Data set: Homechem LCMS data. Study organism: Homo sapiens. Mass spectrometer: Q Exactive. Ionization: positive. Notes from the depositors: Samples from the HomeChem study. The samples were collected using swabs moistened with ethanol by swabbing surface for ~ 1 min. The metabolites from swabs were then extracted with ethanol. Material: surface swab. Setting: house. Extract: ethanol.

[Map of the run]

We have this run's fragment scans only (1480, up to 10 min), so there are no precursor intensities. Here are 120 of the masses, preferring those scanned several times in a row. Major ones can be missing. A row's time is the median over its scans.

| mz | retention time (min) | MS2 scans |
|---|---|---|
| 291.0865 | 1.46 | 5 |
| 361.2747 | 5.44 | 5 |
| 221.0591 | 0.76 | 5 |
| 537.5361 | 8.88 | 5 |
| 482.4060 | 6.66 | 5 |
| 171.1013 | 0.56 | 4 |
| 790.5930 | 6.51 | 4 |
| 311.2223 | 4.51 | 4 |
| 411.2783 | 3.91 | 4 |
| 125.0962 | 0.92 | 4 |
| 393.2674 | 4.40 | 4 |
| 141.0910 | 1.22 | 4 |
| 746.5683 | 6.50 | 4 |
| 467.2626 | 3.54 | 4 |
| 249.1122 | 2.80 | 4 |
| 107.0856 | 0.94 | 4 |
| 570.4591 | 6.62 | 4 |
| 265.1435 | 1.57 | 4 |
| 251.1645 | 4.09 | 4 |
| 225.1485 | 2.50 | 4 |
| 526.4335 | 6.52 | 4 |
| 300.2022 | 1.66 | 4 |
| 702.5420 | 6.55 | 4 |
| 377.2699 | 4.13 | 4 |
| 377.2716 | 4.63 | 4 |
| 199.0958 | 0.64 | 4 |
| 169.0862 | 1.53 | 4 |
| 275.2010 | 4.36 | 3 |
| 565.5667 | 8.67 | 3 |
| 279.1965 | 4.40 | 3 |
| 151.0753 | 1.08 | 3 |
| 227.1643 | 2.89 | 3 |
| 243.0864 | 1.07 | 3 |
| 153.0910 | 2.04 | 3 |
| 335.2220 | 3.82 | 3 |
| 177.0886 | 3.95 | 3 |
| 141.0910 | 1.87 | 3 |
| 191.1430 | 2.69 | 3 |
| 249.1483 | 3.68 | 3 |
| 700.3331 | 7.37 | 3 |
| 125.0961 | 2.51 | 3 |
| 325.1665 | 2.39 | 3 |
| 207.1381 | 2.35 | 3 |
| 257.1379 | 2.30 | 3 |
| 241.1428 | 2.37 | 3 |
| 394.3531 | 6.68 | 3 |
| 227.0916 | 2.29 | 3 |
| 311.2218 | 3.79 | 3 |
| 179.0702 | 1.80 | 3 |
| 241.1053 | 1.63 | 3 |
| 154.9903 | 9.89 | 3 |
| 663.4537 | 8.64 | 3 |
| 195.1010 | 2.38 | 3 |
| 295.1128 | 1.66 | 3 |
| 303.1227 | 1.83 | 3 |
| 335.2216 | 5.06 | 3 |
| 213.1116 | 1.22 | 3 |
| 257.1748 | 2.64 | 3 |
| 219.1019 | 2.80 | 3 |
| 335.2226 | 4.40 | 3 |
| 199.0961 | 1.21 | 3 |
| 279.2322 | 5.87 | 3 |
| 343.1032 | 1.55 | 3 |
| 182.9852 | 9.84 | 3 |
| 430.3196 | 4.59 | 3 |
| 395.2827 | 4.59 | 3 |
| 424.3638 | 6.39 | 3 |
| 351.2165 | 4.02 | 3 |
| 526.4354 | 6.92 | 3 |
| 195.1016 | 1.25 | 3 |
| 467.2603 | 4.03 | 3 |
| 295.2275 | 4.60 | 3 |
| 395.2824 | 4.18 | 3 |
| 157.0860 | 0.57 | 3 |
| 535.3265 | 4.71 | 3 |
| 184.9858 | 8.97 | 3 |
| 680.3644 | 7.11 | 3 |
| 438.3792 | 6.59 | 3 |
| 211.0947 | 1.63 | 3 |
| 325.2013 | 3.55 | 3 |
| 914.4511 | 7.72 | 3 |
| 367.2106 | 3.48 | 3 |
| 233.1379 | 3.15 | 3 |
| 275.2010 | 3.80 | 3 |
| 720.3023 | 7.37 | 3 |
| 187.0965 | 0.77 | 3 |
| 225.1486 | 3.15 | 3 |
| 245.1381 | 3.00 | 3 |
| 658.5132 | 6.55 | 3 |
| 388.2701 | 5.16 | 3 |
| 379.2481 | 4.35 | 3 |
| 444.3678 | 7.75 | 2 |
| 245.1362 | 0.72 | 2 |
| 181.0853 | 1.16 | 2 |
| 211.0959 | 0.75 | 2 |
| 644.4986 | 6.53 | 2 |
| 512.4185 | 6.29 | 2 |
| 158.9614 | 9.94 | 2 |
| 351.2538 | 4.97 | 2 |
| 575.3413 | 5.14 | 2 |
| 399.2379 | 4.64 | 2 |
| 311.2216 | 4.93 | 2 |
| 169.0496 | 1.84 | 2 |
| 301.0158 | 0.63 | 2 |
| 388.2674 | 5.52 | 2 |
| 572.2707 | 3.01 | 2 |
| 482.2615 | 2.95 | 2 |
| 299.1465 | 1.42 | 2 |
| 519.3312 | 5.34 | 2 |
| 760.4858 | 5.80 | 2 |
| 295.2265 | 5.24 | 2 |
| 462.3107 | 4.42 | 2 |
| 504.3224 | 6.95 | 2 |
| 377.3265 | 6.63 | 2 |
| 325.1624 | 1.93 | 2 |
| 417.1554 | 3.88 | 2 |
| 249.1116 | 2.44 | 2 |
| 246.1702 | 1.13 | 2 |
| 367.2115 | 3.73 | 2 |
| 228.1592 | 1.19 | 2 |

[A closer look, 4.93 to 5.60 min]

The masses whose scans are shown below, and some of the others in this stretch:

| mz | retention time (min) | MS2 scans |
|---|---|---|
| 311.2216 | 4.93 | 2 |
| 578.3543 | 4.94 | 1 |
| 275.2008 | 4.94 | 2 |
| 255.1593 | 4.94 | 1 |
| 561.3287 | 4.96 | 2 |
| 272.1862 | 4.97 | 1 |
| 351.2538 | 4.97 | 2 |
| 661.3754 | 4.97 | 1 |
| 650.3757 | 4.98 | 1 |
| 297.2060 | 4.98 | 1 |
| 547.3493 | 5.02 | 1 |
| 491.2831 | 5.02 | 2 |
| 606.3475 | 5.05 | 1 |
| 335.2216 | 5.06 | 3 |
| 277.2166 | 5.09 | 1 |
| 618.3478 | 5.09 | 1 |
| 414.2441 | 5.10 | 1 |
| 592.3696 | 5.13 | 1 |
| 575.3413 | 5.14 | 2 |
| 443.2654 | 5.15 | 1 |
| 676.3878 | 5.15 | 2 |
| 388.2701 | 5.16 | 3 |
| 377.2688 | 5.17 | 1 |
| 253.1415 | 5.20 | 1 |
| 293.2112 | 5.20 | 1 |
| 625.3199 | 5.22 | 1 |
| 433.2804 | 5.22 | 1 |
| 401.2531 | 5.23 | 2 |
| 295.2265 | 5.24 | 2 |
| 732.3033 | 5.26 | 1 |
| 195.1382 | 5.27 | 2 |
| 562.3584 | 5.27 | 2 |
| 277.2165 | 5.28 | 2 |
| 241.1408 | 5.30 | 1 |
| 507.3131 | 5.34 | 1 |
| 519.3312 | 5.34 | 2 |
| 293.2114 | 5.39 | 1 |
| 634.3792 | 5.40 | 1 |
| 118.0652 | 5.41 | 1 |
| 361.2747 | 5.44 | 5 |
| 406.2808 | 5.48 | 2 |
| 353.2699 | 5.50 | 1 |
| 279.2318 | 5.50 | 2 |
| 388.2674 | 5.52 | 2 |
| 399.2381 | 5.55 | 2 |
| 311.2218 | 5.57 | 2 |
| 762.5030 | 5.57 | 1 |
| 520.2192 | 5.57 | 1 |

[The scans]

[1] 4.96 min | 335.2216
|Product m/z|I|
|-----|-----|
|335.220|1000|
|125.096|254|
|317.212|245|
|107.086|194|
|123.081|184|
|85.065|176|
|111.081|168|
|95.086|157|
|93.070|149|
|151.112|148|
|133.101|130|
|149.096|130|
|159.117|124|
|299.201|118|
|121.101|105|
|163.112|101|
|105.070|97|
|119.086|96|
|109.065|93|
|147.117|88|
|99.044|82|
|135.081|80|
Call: Composition C20H31O4+; not identified further. (p = 1.00).
Assigned peaks:
- m/z 85.065 C5H9O+
- m/z 93.070 C7H9+
- m/z 95.086 C7H11+
- m/z 99.044 C5H7O2+
- m/z 105.070 C8H9+
- m/z 107.086 C8H11+
- m/z 109.065 C7H9O+
- m/z 111.081 C7H11O+
- m/z 119.086 C9H11+
- m/z 123.081 C8H11O+
- m/z 133.101 C10H13+
- m/z 135.081 C9H11O+
- m/z 147.117 C11H15+
- m/z 149.096 C10H13O+
- m/z 151.112 C10H15O+
- m/z 159.117 C12H15+
- m/z 163.112 C11H15O+
- m/z 299.201 C20H27O2+
- m/z 317.212 C20H29O3+
- m/z 335.220 precursor

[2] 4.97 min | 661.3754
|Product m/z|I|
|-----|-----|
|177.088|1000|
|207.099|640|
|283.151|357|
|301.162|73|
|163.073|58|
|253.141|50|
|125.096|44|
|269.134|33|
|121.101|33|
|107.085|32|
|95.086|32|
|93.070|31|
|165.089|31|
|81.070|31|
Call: Tentative formulas, best first: C31H58NaO13+ 0.13. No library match.

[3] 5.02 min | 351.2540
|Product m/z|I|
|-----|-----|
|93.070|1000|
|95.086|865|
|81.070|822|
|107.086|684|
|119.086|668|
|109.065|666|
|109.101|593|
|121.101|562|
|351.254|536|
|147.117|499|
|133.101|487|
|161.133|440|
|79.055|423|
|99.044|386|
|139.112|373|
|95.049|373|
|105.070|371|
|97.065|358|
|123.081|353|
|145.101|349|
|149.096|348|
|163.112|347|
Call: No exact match. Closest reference: FA 18:3;O2 ([M+H-H2O]+ 293.2111), shifted by +58.0419 (+C3H6O). Ion formula C21H35O4+. The formula is firmer than the structure.
Assigned peaks:
- m/z 79.055 C6H7+
- m/z 81.070 C6H9+
- m/z 93.070 C7H9+
- m/z 95.049 C6H7O+
- m/z 95.086 C7H11+
- m/z 97.065 C6H9O+
- m/z 105.070 C8H9+
- m/z 107.086 C8H11+
- m/z 109.065 C7H9O+
- m/z 109.101 C8H13+
- m/z 119.086 C9H11+
- m/z 123.081 C8H11O+
- m/z 133.101 C10H13+
- m/z 139.112 C9H15O+
- m/z 145.101 C11H13+
- m/z 147.117 C11H15+
- m/z 149.096 C10H13O+
- m/z 163.112 C11H15O+
- m/z 351.254 precursor

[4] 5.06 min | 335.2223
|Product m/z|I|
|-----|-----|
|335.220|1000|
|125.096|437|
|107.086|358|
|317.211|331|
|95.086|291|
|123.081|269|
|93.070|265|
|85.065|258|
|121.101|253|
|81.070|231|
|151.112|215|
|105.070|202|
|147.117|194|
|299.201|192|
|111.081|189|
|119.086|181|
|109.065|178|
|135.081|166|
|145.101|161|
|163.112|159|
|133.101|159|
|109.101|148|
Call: Composition C20H31O4+; not identified further. (p = 1.00).
Assigned peaks:
- m/z 81.070 C6H9+
- m/z 85.065 C5H9O+
- m/z 93.070 C7H9+
- m/z 95.086 C7H11+
- m/z 105.070 C8H9+
- m/z 107.086 C8H11+
- m/z 109.065 C7H9O+
- m/z 109.101 C8H13+
- m/z 111.081 C7H11O+
- m/z 119.086 C9H11+
- m/z 123.081 C8H11O+
- m/z 133.101 C10H13+
- m/z 135.081 C9H11O+
- m/z 145.101 C11H13+
- m/z 147.117 C11H15+
- m/z 151.112 C10H15O+
- m/z 163.112 C11H15O+
- m/z 299.201 C20H27O2+
- m/z 317.211 C20H29O3+
- m/z 335.220 precursor

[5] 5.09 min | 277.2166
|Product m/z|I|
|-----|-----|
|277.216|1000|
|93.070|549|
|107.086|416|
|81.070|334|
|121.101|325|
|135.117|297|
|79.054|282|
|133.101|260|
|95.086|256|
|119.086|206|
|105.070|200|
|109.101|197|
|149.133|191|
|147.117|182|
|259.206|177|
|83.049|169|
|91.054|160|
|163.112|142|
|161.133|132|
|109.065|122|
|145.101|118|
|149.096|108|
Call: Composition C18H29O2+; not identified further. (p = 1.00).
Assigned peaks:
- m/z 79.054 C6H7+
- m/z 81.070 C6H9+
- m/z 83.049 C5H7O+
- m/z 91.054 C7H7+
- m/z 93.070 C7H9+
- m/z 95.086 C7H11+
- m/z 105.070 C8H9+
- m/z 107.086 C8H11+
- m/z 109.065 C7H9O+
- m/z 109.101 C8H13+
- m/z 119.086 C9H11+
- m/z 133.101 C10H13+
- m/z 135.117 C10H15+
- m/z 145.101 C11H13+
- m/z 147.117 C11H15+
- m/z 149.096 C10H13O+
- m/z 149.133 C11H17+
- m/z 161.133 C12H17+
- m/z 163.112 C11H15O+
- m/z 259.206 C18H27O+
- m/z 277.216 precursor

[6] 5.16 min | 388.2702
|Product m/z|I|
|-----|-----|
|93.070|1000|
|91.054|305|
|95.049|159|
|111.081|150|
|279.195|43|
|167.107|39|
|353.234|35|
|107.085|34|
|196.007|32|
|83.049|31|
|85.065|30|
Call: Composition C20H38NO6+; not identified further. (p = 0.91).
Assigned peaks:
- m/z 91.054 C7H7+
- m/z 93.070 C7H9+
- m/z 95.049 C6H7O+
- m/z 111.081 C7H11O+
- m/z 279.195 C17H27O3+

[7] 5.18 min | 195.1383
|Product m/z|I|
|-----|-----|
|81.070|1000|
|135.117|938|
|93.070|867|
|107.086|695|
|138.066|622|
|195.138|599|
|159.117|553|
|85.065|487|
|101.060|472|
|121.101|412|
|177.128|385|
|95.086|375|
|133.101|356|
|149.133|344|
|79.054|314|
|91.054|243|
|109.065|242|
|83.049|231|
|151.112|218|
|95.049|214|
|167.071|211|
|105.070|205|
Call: Composition C12H19O2+; not identified further. (p = 1.00).
Assigned peaks:
- m/z 79.054 C6H7+
- m/z 81.070 C6H9+
- m/z 83.049 C5H7O+
- m/z 85.065 C5H9O+
- m/z 91.054 C7H7+
- m/z 93.070 C7H9+
- m/z 95.049 C6H7O+
- m/z 95.086 C7H11+
- m/z 101.060 C5H9O2+
- m/z 105.070 C8H9+
- m/z 107.086 C8H11+
- m/z 109.065 C7H9O+
- m/z 133.101 C10H13+
- m/z 135.117 C10H15+
- m/z 149.133 C11H17+
- m/z 151.112 C10H15O+
- m/z 159.117 C12H15+
- m/z 177.128 C12H17O+
- m/z 195.138 precursor

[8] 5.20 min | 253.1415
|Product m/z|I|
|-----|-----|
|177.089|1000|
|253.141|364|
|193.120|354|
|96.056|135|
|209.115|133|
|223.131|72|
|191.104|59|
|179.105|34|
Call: Mass differences fit C2H4O2 to 193.120. By mass alone: 96.056 C4H6N3+. Tentative formulas, best first: C10H17N6O2+ 0.08. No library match.

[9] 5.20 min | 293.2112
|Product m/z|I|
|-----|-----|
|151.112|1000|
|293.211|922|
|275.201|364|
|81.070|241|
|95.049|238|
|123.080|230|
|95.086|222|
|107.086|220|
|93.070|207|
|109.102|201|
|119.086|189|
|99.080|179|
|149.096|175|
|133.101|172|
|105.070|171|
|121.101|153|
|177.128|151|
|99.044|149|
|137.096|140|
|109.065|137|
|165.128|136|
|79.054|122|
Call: Composition C18H29O3+; not identified further. (p = 1.00).
Assigned peaks:
- m/z 79.054 C6H7+
- m/z 81.070 C6H9+
- m/z 93.070 C7H9+
- m/z 95.049 C6H7O+
- m/z 95.086 C7H11+
- m/z 99.044 C5H7O2+
- m/z 99.080 C6H11O+
- m/z 105.070 C8H9+
- m/z 107.086 C8H11+
- m/z 109.065 C7H9O+
- m/z 109.102 C8H13+
- m/z 119.086 C9H11+
- m/z 123.080 C8H11O+
- m/z 133.101 C10H13+
- m/z 137.096 C9H13O+
- m/z 149.096 C10H13O+
- m/z 151.112 C10H15O+
- m/z 165.128 C11H17O+
- m/z 177.128 C12H17O+
- m/z 275.201 C18H27O2+
- m/z 293.211 precursor

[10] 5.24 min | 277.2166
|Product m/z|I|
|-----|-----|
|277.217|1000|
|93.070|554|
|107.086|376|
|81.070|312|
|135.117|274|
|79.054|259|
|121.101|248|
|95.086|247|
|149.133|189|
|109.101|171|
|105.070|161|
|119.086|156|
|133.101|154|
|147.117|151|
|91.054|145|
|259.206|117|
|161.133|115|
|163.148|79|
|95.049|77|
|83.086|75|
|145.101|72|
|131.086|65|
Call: Composition C18H29O2+; not identified further. (p = 1.00).
Assigned peaks:
- m/z 79.054 C6H7+
- m/z 81.070 C6H9+
- m/z 83.086 C6H11+
- m/z 91.054 C7H7+
- m/z 93.070 C7H9+
- m/z 95.049 C6H7O+
- m/z 95.086 C7H11+
- m/z 105.070 C8H9+
- m/z 107.086 C8H11+
- m/z 109.101 C8H13+
- m/z 119.086 C9H11+
- m/z 131.086 C10H11+
- m/z 133.101 C10H13+
- m/z 135.117 C10H15+
- m/z 145.101 C11H13+
- m/z 147.117 C11H15+
- m/z 149.133 C11H17+
- m/z 161.133 C12H17+
- m/z 163.148 C12H19+
- m/z 259.206 C18H27O+
- m/z 277.217 precursor

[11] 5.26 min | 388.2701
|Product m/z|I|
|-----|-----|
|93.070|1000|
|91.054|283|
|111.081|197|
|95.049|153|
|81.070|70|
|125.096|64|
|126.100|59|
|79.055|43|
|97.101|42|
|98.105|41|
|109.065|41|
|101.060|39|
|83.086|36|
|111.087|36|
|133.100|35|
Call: Composition C20H38NO6+; not identified further. (p = 0.91).
Assigned peaks:
- m/z 79.055 C6H7+
- m/z 81.070 C6H9+
- m/z 91.054 C7H7+
- m/z 93.070 C7H9+
- m/z 95.049 C6H7O+
- m/z 97.101 C7H13+
- m/z 109.065 C7H9O+
- m/z 111.081 C7H11O+

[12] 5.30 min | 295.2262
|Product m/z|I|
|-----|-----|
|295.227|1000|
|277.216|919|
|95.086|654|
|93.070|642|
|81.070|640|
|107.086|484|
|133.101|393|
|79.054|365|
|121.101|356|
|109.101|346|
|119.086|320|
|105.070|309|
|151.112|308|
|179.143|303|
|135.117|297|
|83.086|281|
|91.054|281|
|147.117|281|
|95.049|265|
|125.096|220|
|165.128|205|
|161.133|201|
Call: Composition C18H31O3+; not identified further. (p = 1.00).
Assigned peaks:
- m/z 79.054 C6H7+
- m/z 81.070 C6H9+
- m/z 83.086 C6H11+
- m/z 91.054 C7H7+
- m/z 93.070 C7H9+
- m/z 95.049 C6H7O+
- m/z 95.086 C7H11+
- m/z 105.070 C8H9+
- m/z 107.086 C8H11+
- m/z 109.101 C8H13+
- m/z 119.086 C9H11+
- m/z 133.101 C10H13+
- m/z 135.117 C10H15+
- m/z 147.117 C11H15+
- m/z 151.112 C10H15O+
- m/z 161.133 C12H17+
- m/z 165.128 C11H17O+
- m/z 179.143 C12H19O+
- m/z 277.216 C18H29O2+
- m/z 295.227 precursor

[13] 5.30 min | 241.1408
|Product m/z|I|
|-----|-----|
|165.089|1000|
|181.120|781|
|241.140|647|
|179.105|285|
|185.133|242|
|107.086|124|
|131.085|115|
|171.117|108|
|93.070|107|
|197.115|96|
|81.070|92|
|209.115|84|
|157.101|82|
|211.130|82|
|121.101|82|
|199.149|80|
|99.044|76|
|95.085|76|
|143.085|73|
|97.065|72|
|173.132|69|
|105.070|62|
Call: Tentative composition C11H22NaO4+. (p = 0.66).
Assigned peaks:
- m/z 81.070 C6H9+
- m/z 93.070 C7H9+
- m/z 95.085 C7H11+
- m/z 97.065 C6H9O+
- m/z 99.044 C5H7O2+
- m/z 105.070 C8H9+
- m/z 107.086 C8H11+
- m/z 131.085 C10H11+
- m/z 165.089 C8H14NaO2+
- m/z 179.105 C9H16NaO2+
- m/z 181.120 C9H18NaO2+
- m/z 197.115 C9H18NaO3+
- m/z 209.115 C10H18NaO3+
- m/z 211.130 C10H20NaO3+
- m/z 241.140 precursor

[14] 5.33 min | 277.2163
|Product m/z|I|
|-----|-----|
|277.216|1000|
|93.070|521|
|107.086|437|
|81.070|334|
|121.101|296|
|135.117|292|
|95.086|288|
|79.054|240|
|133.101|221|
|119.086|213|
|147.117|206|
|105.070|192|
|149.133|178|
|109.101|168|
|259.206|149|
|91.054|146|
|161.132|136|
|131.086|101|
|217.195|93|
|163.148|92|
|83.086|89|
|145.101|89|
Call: Composition C18H29O2+; not identified further. (p = 1.00).
Assigned peaks:
- m/z 79.054 C6H7+
- m/z 81.070 C6H9+
- m/z 83.086 C6H11+
- m/z 91.054 C7H7+
- m/z 93.070 C7H9+
- m/z 95.086 C7H11+
- m/z 105.070 C8H9+
- m/z 107.086 C8H11+
- m/z 109.101 C8H13+
- m/z 119.086 C9H11+
- m/z 131.086 C10H11+
- m/z 133.101 C10H13+
- m/z 135.117 C10H15+
- m/z 145.101 C11H13+
- m/z 147.117 C11H15+
- m/z 149.133 C11H17+
- m/z 161.132 C12H17+
- m/z 163.148 C12H19+
- m/z 217.195 C16H25+
- m/z 259.206 C18H27O+
- m/z 277.216 precursor

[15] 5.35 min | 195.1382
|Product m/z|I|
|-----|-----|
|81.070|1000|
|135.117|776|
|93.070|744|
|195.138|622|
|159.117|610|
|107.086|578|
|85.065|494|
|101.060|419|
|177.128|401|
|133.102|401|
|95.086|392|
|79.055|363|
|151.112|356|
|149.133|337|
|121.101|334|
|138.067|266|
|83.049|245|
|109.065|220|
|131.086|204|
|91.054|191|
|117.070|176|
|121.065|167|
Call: Composition C12H19O2+; not identified further. (p = 1.00).
Assigned peaks:
- m/z 79.055 C6H7+
- m/z 81.070 C6H9+
- m/z 83.049 C5H7O+
- m/z 85.065 C5H9O+
- m/z 91.054 C7H7+
- m/z 93.070 C7H9+
- m/z 95.086 C7H11+
- m/z 101.060 C5H9O2+
- m/z 107.086 C8H11+
- m/z 109.065 C7H9O+
- m/z 117.070 C9H9+
- m/z 121.065 C8H9O+
- m/z 131.086 C10H11+
- m/z 133.102 C10H13+
- m/z 135.117 C10H15+
- m/z 149.133 C11H17+
- m/z 151.112 C10H15O+
- m/z 159.117 C12H15+
- m/z 177.128 C12H17O+
- m/z 195.138 precursor

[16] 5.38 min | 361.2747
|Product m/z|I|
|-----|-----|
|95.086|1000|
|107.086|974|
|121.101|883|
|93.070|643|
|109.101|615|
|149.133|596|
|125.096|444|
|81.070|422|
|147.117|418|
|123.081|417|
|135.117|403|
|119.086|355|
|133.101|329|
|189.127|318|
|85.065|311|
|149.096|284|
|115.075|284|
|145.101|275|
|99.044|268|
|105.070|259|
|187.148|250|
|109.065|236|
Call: Composition C23H37O3+; not identified further. (p = 0.99).
Assigned peaks:
- m/z 81.070 C6H9+
- m/z 85.065 C5H9O+
- m/z 93.070 C7H9+
- m/z 95.086 C7H11+
- m/z 99.044 C5H7O2+
- m/z 105.070 C8H9+
- m/z 107.086 C8H11+
- m/z 109.065 C7H9O+
- m/z 109.101 C8H13+
- m/z 115.075 C6H11O2+
- m/z 119.086 C9H11+
- m/z 123.081 C8H11O+
- m/z 133.101 C10H13+
- m/z 135.117 C10H15+
- m/z 145.101 C11H13+
- m/z 147.117 C11H15+
- m/z 149.096 C10H13O+
- m/z 149.133 C11H17+
- m/z 187.148 C14H19+
- m/z 189.127 C13H17O+

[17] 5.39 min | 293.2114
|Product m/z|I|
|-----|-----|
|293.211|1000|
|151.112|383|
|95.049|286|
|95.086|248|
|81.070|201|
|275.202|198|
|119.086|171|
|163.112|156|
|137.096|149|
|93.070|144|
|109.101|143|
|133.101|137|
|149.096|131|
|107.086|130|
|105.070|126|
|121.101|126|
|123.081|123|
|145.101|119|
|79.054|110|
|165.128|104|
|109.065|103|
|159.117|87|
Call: Composition C18H29O3+; not identified further. (p = 1.00).
Assigned peaks:
- m/z 79.054 C6H7+
- m/z 81.070 C6H9+
- m/z 93.070 C7H9+
- m/z 95.049 C6H7O+
- m/z 95.086 C7H11+
- m/z 105.070 C8H9+
- m/z 107.086 C8H11+
- m/z 109.065 C7H9O+
- m/z 109.101 C8H13+
- m/z 119.086 C9H11+
- m/z 123.081 C8H11O+
- m/z 133.101 C10H13+
- m/z 137.096 C9H13O+
- m/z 145.101 C11H13+
- m/z 149.096 C10H13O+
- m/z 151.112 C10H15O+
- m/z 159.117 C12H15+
- m/z 163.112 C11H15O+
- m/z 165.128 C11H17O+
- m/z 275.202 C18H27O2+
- m/z 293.211 precursor

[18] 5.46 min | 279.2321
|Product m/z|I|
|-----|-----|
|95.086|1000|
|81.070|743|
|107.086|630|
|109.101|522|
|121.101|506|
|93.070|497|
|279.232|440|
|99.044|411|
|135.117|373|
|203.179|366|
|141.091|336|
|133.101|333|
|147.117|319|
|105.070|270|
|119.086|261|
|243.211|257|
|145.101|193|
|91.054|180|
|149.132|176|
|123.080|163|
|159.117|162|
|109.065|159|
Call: Composition C18H31O2+; not identified further. (p = 1.00).
Assigned peaks:
- m/z 81.070 C6H9+
- m/z 91.054 C7H7+
- m/z 93.070 C7H9+
- m/z 95.086 C7H11+
- m/z 99.044 C5H7O2+
- m/z 105.070 C8H9+
- m/z 107.086 C8H11+
- m/z 109.065 C7H9O+
- m/z 109.101 C8H13+
- m/z 119.086 C9H11+
- m/z 123.080 C8H11O+
- m/z 133.101 C10H13+
- m/z 135.117 C10H15+
- m/z 141.091 C8H13O2+
- m/z 145.101 C11H13+
- m/z 147.117 C11H15+
- m/z 149.132 C11H17+
- m/z 203.179 C15H23+
- m/z 243.211 C18H27+
- m/z 279.232 precursor

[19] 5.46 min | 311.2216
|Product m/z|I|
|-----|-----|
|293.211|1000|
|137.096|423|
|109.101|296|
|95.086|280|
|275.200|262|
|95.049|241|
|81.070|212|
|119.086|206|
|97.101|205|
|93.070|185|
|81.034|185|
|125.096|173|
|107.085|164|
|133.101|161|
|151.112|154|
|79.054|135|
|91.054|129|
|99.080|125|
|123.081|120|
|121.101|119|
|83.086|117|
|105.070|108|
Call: Composition C18H31O4+; not identified further. (p = 1.00).
Assigned peaks:
- m/z 79.054 C6H7+
- m/z 81.034 C5H5O+
- m/z 81.070 C6H9+
- m/z 83.086 C6H11+
- m/z 91.054 C7H7+
- m/z 93.070 C7H9+
- m/z 95.049 C6H7O+
- m/z 95.086 C7H11+
- m/z 97.101 C7H13+
- m/z 99.080 C6H11O+
- m/z 105.070 C8H9+
- m/z 107.085 C8H11+
- m/z 109.101 C8H13+
- m/z 119.086 C9H11+
- m/z 123.081 C8H11O+
- m/z 133.101 C10H13+
- m/z 137.096 C9H13O+
- m/z 151.112 C10H15O+
- m/z 275.200 C18H27O2+
- m/z 293.211 C18H29O3+

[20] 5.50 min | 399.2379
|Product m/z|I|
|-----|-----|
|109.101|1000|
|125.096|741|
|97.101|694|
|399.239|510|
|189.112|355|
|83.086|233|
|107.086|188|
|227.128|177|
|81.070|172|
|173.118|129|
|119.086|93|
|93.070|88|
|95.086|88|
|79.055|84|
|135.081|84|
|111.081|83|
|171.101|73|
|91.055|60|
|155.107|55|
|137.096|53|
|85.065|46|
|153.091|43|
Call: Composition C21H35O7+; not identified further. Possibly formed in the source. (p = 0.94).
Assigned peaks:
- m/z 79.055 C6H7+
- m/z 81.070 C6H9+
- m/z 83.086 C6H11+
- m/z 85.065 C5H9O+
- m/z 91.055 C7H7+
- m/z 93.070 C7H9+
- m/z 95.086 C7H11+
- m/z 97.101 C7H13+
- m/z 107.086 C8H11+
- m/z 109.101 C8H13+
- m/z 111.081 C7H11O+
- m/z 119.086 C9H11+
- m/z 135.081 C9H11O+
- m/z 137.096 C9H13O+
- m/z 153.091 C9H13O2+
- m/z 155.107 C9H15O2+
- m/z 171.101 C9H15O3+
- m/z 173.118 C9H17O3+
- m/z 189.112 C9H17O4+
- m/z 227.128 C12H19O4+
- m/z 399.239 precursor

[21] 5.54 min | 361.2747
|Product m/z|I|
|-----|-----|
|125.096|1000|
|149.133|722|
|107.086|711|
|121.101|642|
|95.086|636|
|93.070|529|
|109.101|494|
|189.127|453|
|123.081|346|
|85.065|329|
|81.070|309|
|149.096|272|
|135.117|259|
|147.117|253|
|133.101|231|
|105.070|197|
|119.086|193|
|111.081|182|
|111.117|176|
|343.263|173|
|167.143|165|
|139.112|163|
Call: Composition C23H37O3+; not identified further. (p = 0.99).
Assigned peaks:
- m/z 81.070 C6H9+
- m/z 85.065 C5H9O+
- m/z 93.070 C7H9+
- m/z 95.086 C7H11+
- m/z 105.070 C8H9+
- m/z 107.086 C8H11+
- m/z 109.101 C8H13+
- m/z 111.081 C7H11O+
- m/z 111.117 C8H15+
- m/z 119.086 C9H11+
- m/z 123.081 C8H11O+
- m/z 133.101 C10H13+
- m/z 135.117 C10H15+
- m/z 139.112 C9H15O+
- m/z 147.117 C11H15+
- m/z 149.096 C10H13O+
- m/z 149.133 C11H17+
- m/z 167.143 C11H19O+
- m/z 189.127 C13H17O+
- m/z 343.263 C23H35O2+

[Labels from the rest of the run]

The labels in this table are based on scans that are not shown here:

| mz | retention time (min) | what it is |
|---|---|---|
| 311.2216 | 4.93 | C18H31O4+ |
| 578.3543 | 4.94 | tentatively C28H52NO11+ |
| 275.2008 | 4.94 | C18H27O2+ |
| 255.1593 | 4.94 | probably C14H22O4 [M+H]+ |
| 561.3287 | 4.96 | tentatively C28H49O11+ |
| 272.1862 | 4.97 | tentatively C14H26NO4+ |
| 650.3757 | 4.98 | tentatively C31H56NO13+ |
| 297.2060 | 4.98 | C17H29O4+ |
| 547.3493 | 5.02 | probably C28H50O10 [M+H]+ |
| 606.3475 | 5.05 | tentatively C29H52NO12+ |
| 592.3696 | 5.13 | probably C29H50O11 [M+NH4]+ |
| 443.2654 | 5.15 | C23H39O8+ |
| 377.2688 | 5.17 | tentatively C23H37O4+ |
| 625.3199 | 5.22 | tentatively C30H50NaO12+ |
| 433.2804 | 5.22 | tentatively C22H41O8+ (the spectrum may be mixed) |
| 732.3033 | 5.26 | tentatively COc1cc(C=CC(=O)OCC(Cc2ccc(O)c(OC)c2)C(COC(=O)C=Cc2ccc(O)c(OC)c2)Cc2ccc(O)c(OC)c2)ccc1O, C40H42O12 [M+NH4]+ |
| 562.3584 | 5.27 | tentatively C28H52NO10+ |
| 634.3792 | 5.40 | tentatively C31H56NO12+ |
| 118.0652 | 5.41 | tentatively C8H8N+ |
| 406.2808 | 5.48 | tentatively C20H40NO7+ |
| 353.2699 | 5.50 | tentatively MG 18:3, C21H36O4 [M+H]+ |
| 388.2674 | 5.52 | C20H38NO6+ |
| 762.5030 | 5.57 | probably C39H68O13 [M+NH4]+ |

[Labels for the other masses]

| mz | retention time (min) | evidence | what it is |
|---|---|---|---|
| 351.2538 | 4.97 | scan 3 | C21H35O4+ |
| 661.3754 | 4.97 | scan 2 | no label |
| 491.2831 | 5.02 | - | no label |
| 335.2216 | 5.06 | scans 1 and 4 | C20H31O4+ |
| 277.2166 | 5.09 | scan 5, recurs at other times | C18H29O2+ (perhaps background, or a peak's tail) |
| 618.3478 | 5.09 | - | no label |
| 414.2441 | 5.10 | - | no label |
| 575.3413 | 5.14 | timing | probably [M+H]+ of the molecule that gives 592.3696 (C29H50O11) |
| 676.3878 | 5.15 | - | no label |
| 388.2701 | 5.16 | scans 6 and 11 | C20H38NO6+ |
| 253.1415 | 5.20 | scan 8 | no label |
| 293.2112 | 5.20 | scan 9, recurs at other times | C18H29O3+ (perhaps background, or a peak's tail) |
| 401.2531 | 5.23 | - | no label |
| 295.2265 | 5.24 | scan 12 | C18H31O3+ |
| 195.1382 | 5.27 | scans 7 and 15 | C12H19O2+ |
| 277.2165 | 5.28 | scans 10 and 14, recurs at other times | C18H29O2+ (perhaps background, or a peak's tail) |
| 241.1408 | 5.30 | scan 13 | tentatively C11H22NaO4+ |
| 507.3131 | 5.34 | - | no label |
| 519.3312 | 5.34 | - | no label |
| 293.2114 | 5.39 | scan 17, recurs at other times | C18H29O3+ (perhaps background, or a peak's tail) |
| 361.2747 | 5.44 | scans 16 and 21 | C23H37O3+ |
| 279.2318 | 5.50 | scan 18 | C18H31O2+ |
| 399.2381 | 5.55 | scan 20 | C21H35O7+ |
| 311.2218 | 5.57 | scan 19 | C18H31O4+ |
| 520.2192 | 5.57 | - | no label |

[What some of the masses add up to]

- At 5.13 min, 2 masses probably come from one molecule, C29H50O11: 592.3696 [M+NH4]+ and 575.3413 [M+H]+.